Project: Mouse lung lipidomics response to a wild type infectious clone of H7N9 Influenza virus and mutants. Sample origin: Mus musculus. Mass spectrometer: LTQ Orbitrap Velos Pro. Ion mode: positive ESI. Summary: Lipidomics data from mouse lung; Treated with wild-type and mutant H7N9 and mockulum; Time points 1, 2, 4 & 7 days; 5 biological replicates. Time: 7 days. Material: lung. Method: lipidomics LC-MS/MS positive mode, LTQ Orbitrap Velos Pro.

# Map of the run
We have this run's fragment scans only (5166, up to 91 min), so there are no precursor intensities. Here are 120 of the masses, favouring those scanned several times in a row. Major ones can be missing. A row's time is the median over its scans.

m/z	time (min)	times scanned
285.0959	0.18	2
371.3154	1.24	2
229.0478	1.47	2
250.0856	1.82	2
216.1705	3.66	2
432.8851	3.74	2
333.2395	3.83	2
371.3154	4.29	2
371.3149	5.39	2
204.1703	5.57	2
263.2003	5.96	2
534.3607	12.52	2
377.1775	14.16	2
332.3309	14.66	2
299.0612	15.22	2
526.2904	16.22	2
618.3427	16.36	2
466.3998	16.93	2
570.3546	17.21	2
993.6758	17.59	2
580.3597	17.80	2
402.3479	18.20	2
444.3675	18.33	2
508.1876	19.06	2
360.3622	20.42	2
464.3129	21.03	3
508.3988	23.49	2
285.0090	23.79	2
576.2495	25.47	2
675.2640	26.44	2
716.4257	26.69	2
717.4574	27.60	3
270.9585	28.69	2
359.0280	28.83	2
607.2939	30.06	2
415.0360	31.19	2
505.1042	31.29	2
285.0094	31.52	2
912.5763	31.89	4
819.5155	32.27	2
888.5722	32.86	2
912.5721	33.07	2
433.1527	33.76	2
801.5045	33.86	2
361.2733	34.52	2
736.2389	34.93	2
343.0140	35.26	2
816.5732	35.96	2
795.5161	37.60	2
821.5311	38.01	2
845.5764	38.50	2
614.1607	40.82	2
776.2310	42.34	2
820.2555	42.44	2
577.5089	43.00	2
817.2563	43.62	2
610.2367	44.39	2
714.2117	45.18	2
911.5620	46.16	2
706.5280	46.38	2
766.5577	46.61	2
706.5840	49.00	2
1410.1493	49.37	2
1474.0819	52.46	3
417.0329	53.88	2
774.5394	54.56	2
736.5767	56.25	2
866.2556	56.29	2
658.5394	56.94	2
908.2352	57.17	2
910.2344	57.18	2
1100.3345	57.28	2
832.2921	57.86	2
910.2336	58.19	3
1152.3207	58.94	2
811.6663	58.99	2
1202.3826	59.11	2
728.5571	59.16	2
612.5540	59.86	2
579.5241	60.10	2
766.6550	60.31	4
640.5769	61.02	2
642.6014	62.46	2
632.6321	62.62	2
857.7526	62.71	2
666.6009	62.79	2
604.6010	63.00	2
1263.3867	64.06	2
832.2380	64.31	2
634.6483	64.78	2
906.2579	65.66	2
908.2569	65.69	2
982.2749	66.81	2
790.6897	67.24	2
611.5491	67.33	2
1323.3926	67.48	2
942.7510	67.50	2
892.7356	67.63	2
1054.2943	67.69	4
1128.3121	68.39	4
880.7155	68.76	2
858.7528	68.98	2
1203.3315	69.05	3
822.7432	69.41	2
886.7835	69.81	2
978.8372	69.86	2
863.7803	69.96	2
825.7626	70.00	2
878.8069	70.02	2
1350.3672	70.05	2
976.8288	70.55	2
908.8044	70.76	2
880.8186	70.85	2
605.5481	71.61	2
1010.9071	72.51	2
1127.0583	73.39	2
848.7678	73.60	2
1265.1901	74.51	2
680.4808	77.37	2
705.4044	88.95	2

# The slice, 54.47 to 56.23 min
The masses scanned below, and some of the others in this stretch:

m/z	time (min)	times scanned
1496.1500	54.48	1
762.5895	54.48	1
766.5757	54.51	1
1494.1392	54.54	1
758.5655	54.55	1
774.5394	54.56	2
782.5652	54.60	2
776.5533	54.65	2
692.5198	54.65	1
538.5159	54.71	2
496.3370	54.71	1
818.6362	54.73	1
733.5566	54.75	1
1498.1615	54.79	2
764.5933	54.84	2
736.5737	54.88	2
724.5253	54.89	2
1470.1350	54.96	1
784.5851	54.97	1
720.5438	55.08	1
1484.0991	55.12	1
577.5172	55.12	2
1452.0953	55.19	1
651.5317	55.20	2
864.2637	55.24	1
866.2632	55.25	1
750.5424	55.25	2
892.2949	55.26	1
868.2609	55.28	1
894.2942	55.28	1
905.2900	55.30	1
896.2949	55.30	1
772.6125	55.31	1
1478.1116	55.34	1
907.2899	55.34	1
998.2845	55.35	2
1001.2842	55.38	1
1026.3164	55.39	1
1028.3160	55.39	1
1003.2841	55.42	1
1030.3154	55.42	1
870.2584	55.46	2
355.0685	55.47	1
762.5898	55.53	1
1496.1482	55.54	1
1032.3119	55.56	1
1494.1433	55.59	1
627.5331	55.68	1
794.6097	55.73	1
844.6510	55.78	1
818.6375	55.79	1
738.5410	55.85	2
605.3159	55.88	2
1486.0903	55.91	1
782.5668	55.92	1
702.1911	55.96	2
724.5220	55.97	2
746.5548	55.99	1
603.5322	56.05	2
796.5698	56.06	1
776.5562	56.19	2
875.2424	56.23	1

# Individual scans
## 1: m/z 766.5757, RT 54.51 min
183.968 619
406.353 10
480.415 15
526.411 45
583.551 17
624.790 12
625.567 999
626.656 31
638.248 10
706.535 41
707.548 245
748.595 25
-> Ion formula probably C44H81NO7P+. Estimated probability 0.71.
Annotated peaks:
- 625.567 C39H78O3P+

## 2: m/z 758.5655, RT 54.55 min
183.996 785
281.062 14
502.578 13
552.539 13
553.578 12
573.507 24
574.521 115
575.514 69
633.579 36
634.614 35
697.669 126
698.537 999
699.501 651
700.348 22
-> Ion formula probably C42H81NO8P+. A better scan would help confirm this.

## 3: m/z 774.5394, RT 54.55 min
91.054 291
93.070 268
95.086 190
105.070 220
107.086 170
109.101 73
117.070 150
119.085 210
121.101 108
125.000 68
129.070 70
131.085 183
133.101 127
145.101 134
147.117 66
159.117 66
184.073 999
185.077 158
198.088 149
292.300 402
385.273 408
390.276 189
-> The ion is C45H77NO7P+. Estimated probability 0.99.
Annotated peaks:
- 91.054 C7H7+
- 93.070 C7H9+
- 95.086 C7H11+
- 105.070 C8H9+
- 107.086 C8H11+
- 109.101 C8H13+
- 117.070 C9H9+
- 119.085 C9H11+
- 121.101 C9H13+
- 125.000 C2H6O4P+
- 129.070 C10H9+
- 131.085 C10H11+
- 133.101 C10H13+
- 145.101 C11H13+
- 147.117 C11H15+
- 159.117 C12H15+
- 184.073 C5H15NO4P+
- 198.088 C6H17NO4P+
- 292.300 C20H38N+
- 385.273 C25H37O3+
- 390.276 C20H41NO4P+

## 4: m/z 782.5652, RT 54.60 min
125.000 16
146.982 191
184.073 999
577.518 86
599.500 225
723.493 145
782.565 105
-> The ion is C42H82NNaO8P+. Estimated probability 0.97.
Annotated peaks:
- 146.982 C2H5NaO4P+
- 723.493 C39H73NaO8P+
- 782.565 C42H82NNaO8P+ (precursor)

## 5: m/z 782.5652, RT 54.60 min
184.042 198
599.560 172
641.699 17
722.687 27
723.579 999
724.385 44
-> The ion is C42H82NNaO8P+. A better scan would help confirm this.

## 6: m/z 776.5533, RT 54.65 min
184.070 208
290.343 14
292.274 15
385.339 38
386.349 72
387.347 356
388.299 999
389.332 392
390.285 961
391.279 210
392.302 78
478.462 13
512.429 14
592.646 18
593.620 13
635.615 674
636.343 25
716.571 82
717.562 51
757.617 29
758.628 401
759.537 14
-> Ion formula probably C45H79NO7P+. A better scan would help confirm this.

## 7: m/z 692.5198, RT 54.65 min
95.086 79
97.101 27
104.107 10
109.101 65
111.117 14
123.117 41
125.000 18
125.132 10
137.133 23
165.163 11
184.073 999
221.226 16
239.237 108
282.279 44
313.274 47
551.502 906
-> The ion is C37H75NO8P+. Estimated probability 1.00. Likely class: Glycerophospholipids.
Annotated peaks:
- 95.086 C7H11+
- 109.101 C8H13+
- 123.117 C9H15+
- 184.073 C5H15NO4P+
- 239.237 C16H31O+
- 282.279 C18H36NO+
- 313.274 C19H37O3+
- 551.502 C35H67O4+

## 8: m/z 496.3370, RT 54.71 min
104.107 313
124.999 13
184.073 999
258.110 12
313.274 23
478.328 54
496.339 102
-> lysophosphatidylcholine; LPC 16:0; C24H50NO7P; [M+H]+.
Annotated peaks:
- 104.107 C5H14NO+
- 184.073 C5H15NO4P+
- 478.328 C24H49NO6P+
- 496.339 C24H51NO7P+ (precursor)

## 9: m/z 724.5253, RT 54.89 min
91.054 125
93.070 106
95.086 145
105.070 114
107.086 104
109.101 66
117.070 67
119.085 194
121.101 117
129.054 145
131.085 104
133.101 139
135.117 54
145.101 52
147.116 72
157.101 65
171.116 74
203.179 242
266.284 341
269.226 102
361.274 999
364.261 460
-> The ion is C41H75NO7P+. Estimated probability 1.00. Likely class: Glycerophospholipids.
Annotated peaks:
- 91.054 C7H7+
- 93.070 C7H9+
- 95.086 C7H11+
- 105.070 C8H9+
- 107.086 C8H11+
- 109.101 C8H13+
- 117.070 C9H9+
- 119.085 C9H11+
- 121.101 C9H13+
- 129.054 C6H9O3+
- 131.085 C10H11+
- 133.101 C10H13+
- 135.117 C10H15+
- 145.101 C11H13+
- 147.116 C11H15+
- 157.101 C12H13+
- 171.116 C13H15+
- 203.179 C15H23+
- 266.284 C18H36N+
- 269.226 C20H29+
- 361.274 C23H37O3+
- 364.261 C18H39NO4P+

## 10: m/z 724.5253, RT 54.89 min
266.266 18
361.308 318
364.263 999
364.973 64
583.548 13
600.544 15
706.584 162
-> The ion is C41H75NO7P+. A better scan would help confirm this. Estimated probability 0.98.
Annotated peaks:
- 364.263 C25H34NO+

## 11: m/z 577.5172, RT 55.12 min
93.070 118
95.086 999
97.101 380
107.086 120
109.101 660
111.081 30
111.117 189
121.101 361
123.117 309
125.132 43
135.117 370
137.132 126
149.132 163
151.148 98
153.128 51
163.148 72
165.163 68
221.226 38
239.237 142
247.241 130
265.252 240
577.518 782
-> The ion is C37H69O4+. Estimated probability 1.00.
Annotated peaks:
- 93.070 C7H9+
- 95.086 C7H11+
- 97.101 C7H13+
- 107.086 C8H11+
- 109.101 C8H13+
- 111.117 C8H15+
- 121.101 C9H13+
- 123.117 C9H15+
- 125.132 C9H17+
- 135.117 C10H15+
- 137.132 C10H17+
- 149.132 C11H17+
- 151.148 C11H19+
- 153.128 C10H17O+
- 163.148 C12H19+
- 165.163 C12H21+
- 239.237 C16H31O+
- 247.241 C18H31+
- 265.252 C18H33O+
- 577.518 C37H69O4+ (precursor)

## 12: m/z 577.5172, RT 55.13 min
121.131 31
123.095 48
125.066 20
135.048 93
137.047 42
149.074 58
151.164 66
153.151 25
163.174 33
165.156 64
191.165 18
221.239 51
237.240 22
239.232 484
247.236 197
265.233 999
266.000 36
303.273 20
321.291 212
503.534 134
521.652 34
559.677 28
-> The ion is C37H69O4+. A better scan would help confirm this.

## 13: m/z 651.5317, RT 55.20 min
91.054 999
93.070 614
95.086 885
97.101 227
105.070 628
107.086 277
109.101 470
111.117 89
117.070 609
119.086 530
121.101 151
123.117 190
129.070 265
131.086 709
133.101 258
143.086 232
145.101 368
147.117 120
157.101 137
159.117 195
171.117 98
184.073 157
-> Ion C43H71O4+, likely [M+H-H2O]+ of C43H72O5; structure open. Estimated probability 0.95.
Annotated peaks:
- 91.054 C7H7+
- 93.070 C7H9+
- 95.086 C7H11+
- 97.101 C7H13+
- 105.070 C8H9+
- 107.086 C8H11+
- 109.101 C8H13+
- 111.117 C8H15+
- 117.070 C9H9+
- 119.086 C9H11+
- 121.101 C9H13+
- 123.117 C9H15+
- 129.070 C10H9+
- 131.086 C10H11+
- 133.101 C10H13+
- 143.086 C11H11+
- 145.101 C11H13+
- 147.117 C11H15+
- 157.101 C12H13+
- 159.117 C12H15+
- 171.117 C13H15+

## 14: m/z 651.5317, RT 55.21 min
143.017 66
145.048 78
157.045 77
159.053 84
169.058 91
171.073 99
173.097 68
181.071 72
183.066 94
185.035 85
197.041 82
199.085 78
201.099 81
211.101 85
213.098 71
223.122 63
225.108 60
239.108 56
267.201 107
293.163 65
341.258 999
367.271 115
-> The ion is C43H71O4+. A better scan would help confirm this. Some main peaks are unassigned, so the spectrum may be mixed.

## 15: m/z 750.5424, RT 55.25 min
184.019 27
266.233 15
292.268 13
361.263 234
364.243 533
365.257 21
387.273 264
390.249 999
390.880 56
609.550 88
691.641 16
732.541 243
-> Ion formula probably C43H77NO7P+. A better scan would help confirm this.

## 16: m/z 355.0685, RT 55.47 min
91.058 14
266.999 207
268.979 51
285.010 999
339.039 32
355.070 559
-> Likely siloxane background ion. Estimated probability 0.95.

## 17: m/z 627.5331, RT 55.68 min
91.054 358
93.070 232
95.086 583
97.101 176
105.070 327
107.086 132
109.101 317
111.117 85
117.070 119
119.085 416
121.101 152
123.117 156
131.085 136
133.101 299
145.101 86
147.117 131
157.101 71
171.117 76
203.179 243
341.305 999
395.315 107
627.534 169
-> Ion C41H71O4+, likely [M+H-H2O]+ of C41H72O5; structure open. Estimated probability 0.95.
Annotated peaks:
- 91.054 C7H7+
- 93.070 C7H9+
- 95.086 C7H11+
- 97.101 C7H13+
- 105.070 C8H9+
- 107.086 C8H11+
- 109.101 C8H13+
- 111.117 C8H15+
- 117.070 C9H9+
- 119.085 C9H11+
- 121.101 C9H13+
- 123.117 C9H15+
- 131.085 C10H11+
- 133.101 C10H13+
- 145.101 C11H13+
- 147.117 C11H15+
- 157.101 C12H13+
- 171.117 C13H15+
- 203.179 C15H23+
- 341.305 C21H41O3+
- 395.315 C24H43O4+
- 627.534 C41H71O4+ (precursor)

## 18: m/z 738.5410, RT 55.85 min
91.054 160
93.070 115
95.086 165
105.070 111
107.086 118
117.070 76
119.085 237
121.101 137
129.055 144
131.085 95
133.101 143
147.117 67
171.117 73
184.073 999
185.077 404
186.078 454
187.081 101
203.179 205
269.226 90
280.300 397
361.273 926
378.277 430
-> [M+H]+ of PC O-34:5, C42H76NO7P (rule-based lipid annotation). Only the total of carbons and double bonds is known.
Annotated peaks:
- 91.054 C7H7+
- 93.070 C7H9+
- 95.086 C7H11+
- 105.070 C8H9+
- 107.086 C8H11+
- 117.070 C9H9+
- 119.085 C9H11+
- 121.101 C9H13+
- 129.055 C6H9O3+
- 131.085 C10H11+
- 133.101 C10H13+
- 147.117 C11H15+
- 171.117 C13H15+
- 184.073 C5H15NO4P+
- 203.179 C15H23+
- 269.226 C20H29+
- 280.300 C19H38N+
- 361.273 C23H37O3+
- 378.277 C19H41NO4P+

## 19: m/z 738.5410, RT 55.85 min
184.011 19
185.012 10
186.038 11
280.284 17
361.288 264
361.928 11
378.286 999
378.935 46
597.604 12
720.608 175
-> The ion is C42H77NO7P+. A better scan would help confirm this.

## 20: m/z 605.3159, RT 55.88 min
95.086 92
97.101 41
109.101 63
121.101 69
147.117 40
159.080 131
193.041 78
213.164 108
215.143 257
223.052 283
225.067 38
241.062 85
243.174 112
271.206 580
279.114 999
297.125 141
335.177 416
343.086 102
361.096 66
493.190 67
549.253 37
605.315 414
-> C33H50O6P2, [M+H]+: Bis (2,4-di-tert-butylphenyl) pentaerythritol diphosphite or an isomer (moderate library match). CC(C)(C)c1ccc(OP2OCC3(CO2)COP(Oc2ccc(C(C)(C)C)cc2C(C)(C)C)OC3)c(C(C)(C)C)c1.
Annotated peaks:
- 159.080 C11H11O+
- 213.164 C16H21+
- 215.143 C15H19O+
- 223.052 C11H12O3P+
- 243.174 C17H23O+
- 271.206 C19H27O+
- 279.114 C15H20O3P+
- 335.177 C19H28O3P+
- 605.315 C33H51O6P2+ (precursor)

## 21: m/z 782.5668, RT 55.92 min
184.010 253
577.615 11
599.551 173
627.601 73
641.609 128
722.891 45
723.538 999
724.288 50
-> Ion formula probably C44H81NO8P+.

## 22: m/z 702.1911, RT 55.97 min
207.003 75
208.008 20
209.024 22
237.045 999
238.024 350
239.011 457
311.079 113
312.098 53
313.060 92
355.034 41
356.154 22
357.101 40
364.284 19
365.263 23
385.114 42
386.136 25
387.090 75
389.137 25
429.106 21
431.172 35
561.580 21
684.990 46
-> Level 4: C31H35F3NO12P | [M+H]+.

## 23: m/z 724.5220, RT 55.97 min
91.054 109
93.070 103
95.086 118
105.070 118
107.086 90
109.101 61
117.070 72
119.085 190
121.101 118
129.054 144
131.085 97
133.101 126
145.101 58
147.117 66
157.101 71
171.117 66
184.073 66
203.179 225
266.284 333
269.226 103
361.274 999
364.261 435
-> The ion is C41H75NO7P+. Estimated probability 1.00.
Annotated peaks:
- 91.054 C7H7+
- 93.070 C7H9+
- 95.086 C7H11+
- 105.070 C8H9+
- 107.086 C8H11+
- 109.101 C8H13+
- 117.070 C9H9+
- 119.085 C9H11+
- 121.101 C9H13+
- 129.054 C6H9O3+
- 131.085 C10H11+
- 133.101 C10H13+
- 145.101 C11H13+
- 147.117 C11H15+
- 157.101 C12H13+
- 171.117 C13H15+
- 184.073 C5H15NO4P+
- 203.179 C15H23+
- 266.284 C18H36N+
- 269.226 C20H29+
- 361.274 C23H37O3+
- 364.261 C18H39NO4P+

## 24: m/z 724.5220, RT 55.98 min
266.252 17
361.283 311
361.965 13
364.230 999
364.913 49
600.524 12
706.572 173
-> The ion is C41H75NO7P+. A better scan would help confirm this. Estimated probability 0.97.

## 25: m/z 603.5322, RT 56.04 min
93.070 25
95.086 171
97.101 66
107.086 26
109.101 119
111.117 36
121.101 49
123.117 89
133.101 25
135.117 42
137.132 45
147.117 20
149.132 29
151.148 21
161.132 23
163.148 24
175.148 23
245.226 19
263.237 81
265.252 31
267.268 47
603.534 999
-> Ion C39H71O4+, likely [M+H-H2O]+ of C39H72O5; structure open. Estimated probability 0.92.
Annotated peaks:
- 93.070 C7H9+
- 95.086 C7H11+
- 97.101 C7H13+
- 107.086 C8H11+
- 109.101 C8H13+
- 111.117 C8H15+
- 121.101 C9H13+
- 123.117 C9H15+
- 133.101 C10H13+
- 135.117 C10H15+
- 137.132 C10H17+
- 147.117 C11H15+
- 149.132 C11H17+
- 151.148 C11H19+
- 161.132 C12H17+
- 163.148 C12H19+
- 175.148 C13H19+
- 245.226 C18H29+
- 263.237 C18H31O+
- 265.252 C18H33O+
- 267.268 C18H35O+
- 603.534 C39H71O4+ (precursor)

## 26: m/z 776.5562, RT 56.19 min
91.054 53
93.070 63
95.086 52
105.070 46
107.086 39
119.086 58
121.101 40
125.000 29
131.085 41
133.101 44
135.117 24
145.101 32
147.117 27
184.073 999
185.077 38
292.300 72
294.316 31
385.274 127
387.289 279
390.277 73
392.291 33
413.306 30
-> The ion is C45H79NO7P+. Estimated probability 1.00.
Annotated peaks:
- 91.054 C7H7+
- 93.070 C7H9+
- 95.086 C7H11+
- 105.070 C8H9+
- 119.086 C9H11+
- 121.101 C9H13+
- 131.085 C10H11+
- 133.101 C10H13+
- 184.073 C5H15NO4P+
- 292.300 C20H38N+
- 385.274 C25H37O3+
- 387.289 C25H39O3+
- 390.277 C20H41NO4P+

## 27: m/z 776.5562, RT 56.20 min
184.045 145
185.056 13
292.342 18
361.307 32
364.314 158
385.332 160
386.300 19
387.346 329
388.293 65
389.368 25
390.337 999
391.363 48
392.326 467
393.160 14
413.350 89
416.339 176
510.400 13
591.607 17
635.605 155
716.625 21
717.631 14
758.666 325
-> The ion is C45H79NO7P+. Estimated probability 0.98. Likely class: Glycerophospholipids. A better scan would help confirm this.
Annotated peaks:
- 385.332 C23H45O4+
- 387.346 C23H47O4+
- 390.337 C25H44NO2+

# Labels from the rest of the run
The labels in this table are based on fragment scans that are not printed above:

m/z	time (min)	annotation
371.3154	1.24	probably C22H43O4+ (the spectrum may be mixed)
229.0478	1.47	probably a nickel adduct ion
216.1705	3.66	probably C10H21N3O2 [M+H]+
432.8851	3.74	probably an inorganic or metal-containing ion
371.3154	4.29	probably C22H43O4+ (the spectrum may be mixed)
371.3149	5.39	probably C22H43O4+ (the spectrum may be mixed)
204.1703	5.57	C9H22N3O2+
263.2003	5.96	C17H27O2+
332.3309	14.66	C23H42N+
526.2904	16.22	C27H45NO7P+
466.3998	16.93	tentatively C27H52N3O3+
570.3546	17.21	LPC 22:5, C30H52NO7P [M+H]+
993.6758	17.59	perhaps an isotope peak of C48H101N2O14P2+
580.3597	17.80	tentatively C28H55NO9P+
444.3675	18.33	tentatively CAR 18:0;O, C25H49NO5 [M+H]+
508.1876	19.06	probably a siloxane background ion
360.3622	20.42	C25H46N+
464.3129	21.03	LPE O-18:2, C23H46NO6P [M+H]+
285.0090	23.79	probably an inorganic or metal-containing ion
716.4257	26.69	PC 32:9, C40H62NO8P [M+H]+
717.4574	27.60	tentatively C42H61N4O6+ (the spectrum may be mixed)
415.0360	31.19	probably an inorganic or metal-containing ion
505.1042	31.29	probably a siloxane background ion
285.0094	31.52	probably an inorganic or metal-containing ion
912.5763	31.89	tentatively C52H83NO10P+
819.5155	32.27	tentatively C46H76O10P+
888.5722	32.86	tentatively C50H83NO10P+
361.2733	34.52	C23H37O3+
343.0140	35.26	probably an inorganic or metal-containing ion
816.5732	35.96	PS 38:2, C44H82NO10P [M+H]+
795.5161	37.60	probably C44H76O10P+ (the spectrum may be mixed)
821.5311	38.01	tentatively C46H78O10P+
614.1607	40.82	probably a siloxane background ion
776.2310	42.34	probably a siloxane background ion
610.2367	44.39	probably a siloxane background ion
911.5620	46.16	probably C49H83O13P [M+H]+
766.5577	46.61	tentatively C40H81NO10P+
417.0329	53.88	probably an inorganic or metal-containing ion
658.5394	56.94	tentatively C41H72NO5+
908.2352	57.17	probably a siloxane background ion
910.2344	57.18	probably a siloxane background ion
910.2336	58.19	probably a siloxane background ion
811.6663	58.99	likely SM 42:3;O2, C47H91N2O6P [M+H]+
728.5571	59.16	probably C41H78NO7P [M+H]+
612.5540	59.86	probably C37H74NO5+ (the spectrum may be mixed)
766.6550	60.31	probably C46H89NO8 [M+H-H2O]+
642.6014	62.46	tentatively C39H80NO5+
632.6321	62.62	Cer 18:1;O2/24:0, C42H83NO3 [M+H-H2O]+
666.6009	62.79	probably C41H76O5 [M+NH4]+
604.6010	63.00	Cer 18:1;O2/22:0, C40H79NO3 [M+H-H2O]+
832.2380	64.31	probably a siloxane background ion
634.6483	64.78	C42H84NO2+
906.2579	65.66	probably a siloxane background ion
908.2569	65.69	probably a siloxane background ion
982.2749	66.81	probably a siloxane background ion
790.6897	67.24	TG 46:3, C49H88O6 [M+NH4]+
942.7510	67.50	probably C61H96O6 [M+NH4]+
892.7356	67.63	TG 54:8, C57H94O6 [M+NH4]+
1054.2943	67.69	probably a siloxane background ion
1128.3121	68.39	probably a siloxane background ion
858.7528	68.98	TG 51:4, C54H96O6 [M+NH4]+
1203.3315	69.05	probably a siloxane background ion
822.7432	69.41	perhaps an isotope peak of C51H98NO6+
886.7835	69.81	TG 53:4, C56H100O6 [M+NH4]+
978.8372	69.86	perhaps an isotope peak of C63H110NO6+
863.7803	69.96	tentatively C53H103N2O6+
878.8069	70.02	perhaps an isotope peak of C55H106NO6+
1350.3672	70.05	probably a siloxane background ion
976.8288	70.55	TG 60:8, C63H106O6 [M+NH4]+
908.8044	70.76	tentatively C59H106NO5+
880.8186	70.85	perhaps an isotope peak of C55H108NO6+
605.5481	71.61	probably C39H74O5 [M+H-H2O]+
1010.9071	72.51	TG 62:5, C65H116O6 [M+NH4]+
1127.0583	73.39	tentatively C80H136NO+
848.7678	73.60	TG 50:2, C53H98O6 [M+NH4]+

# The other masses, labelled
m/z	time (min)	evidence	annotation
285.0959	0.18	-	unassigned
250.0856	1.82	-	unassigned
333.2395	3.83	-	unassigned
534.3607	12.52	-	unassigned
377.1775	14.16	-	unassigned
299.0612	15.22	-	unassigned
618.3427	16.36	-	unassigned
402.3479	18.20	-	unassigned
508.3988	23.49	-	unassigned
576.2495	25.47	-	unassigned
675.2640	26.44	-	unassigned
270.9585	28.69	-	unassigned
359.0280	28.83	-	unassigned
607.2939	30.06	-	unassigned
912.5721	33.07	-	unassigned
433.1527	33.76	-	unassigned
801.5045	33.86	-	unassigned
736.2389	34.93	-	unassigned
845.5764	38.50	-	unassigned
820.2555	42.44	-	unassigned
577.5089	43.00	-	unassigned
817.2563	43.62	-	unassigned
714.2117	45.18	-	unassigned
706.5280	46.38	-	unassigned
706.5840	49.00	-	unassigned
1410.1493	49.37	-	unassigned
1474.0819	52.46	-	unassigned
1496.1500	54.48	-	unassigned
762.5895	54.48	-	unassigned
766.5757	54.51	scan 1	tentatively C44H81NO7P+
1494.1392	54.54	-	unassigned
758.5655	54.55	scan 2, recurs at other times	tentatively C42H81NO8P+ (perhaps background, or a peak's tail)
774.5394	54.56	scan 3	C45H77NO7P+
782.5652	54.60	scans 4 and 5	C42H82NNaO8P+
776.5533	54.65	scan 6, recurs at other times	tentatively C45H79NO7P+ (perhaps background, or a peak's tail)
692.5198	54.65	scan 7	C37H75NO8P+
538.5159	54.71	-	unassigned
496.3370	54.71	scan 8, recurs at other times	LPC 16:0, C24H50NO7P [M+H]+ (perhaps background, or a peak's tail)
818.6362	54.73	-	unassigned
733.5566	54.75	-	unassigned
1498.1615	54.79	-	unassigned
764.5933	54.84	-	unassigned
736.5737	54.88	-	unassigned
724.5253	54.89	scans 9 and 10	C41H75NO7P+
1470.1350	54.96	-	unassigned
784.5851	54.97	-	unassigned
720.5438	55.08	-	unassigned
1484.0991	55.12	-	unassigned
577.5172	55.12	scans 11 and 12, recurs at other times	C37H69O4+ (perhaps background, or a peak's tail)
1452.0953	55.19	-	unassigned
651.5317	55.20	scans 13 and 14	probably C43H72O5 [M+H-H2O]+
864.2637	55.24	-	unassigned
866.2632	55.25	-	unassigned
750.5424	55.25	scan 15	tentatively C43H77NO7P+
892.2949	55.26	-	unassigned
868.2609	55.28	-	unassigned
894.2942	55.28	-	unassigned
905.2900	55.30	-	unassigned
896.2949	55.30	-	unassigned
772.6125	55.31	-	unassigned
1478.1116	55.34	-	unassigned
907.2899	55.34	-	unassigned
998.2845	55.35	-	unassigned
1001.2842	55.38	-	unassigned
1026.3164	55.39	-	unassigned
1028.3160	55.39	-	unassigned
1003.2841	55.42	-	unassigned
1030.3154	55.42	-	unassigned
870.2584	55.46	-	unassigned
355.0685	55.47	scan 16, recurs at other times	probably a siloxane background ion (perhaps background, or a peak's tail)
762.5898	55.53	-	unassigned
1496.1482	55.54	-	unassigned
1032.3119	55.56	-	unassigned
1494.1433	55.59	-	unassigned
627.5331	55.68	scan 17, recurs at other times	probably C41H72O5 [M+H-H2O]+ (perhaps background, or a peak's tail)
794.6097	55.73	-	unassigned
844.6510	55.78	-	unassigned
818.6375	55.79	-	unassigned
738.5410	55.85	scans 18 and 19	PC O-34:5, C42H76NO7P [M+H]+
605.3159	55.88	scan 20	tentatively Bis (2,4-di-tert-butylphenyl) pentaerythritol diphosphite or an isomer, C33H50O6P2 [M+H]+, usually a lab contaminant
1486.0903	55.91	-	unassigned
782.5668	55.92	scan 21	tentatively C44H81NO8P+
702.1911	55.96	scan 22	probably C31H35F3NO12P [M+H]+
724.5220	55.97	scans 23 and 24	C41H75NO7P+
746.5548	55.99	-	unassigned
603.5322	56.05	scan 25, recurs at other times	probably C39H72O5 [M+H-H2O]+ (perhaps background, or a peak's tail)
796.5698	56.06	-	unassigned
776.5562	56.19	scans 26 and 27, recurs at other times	C45H79NO7P+ (perhaps background, or a peak's tail)
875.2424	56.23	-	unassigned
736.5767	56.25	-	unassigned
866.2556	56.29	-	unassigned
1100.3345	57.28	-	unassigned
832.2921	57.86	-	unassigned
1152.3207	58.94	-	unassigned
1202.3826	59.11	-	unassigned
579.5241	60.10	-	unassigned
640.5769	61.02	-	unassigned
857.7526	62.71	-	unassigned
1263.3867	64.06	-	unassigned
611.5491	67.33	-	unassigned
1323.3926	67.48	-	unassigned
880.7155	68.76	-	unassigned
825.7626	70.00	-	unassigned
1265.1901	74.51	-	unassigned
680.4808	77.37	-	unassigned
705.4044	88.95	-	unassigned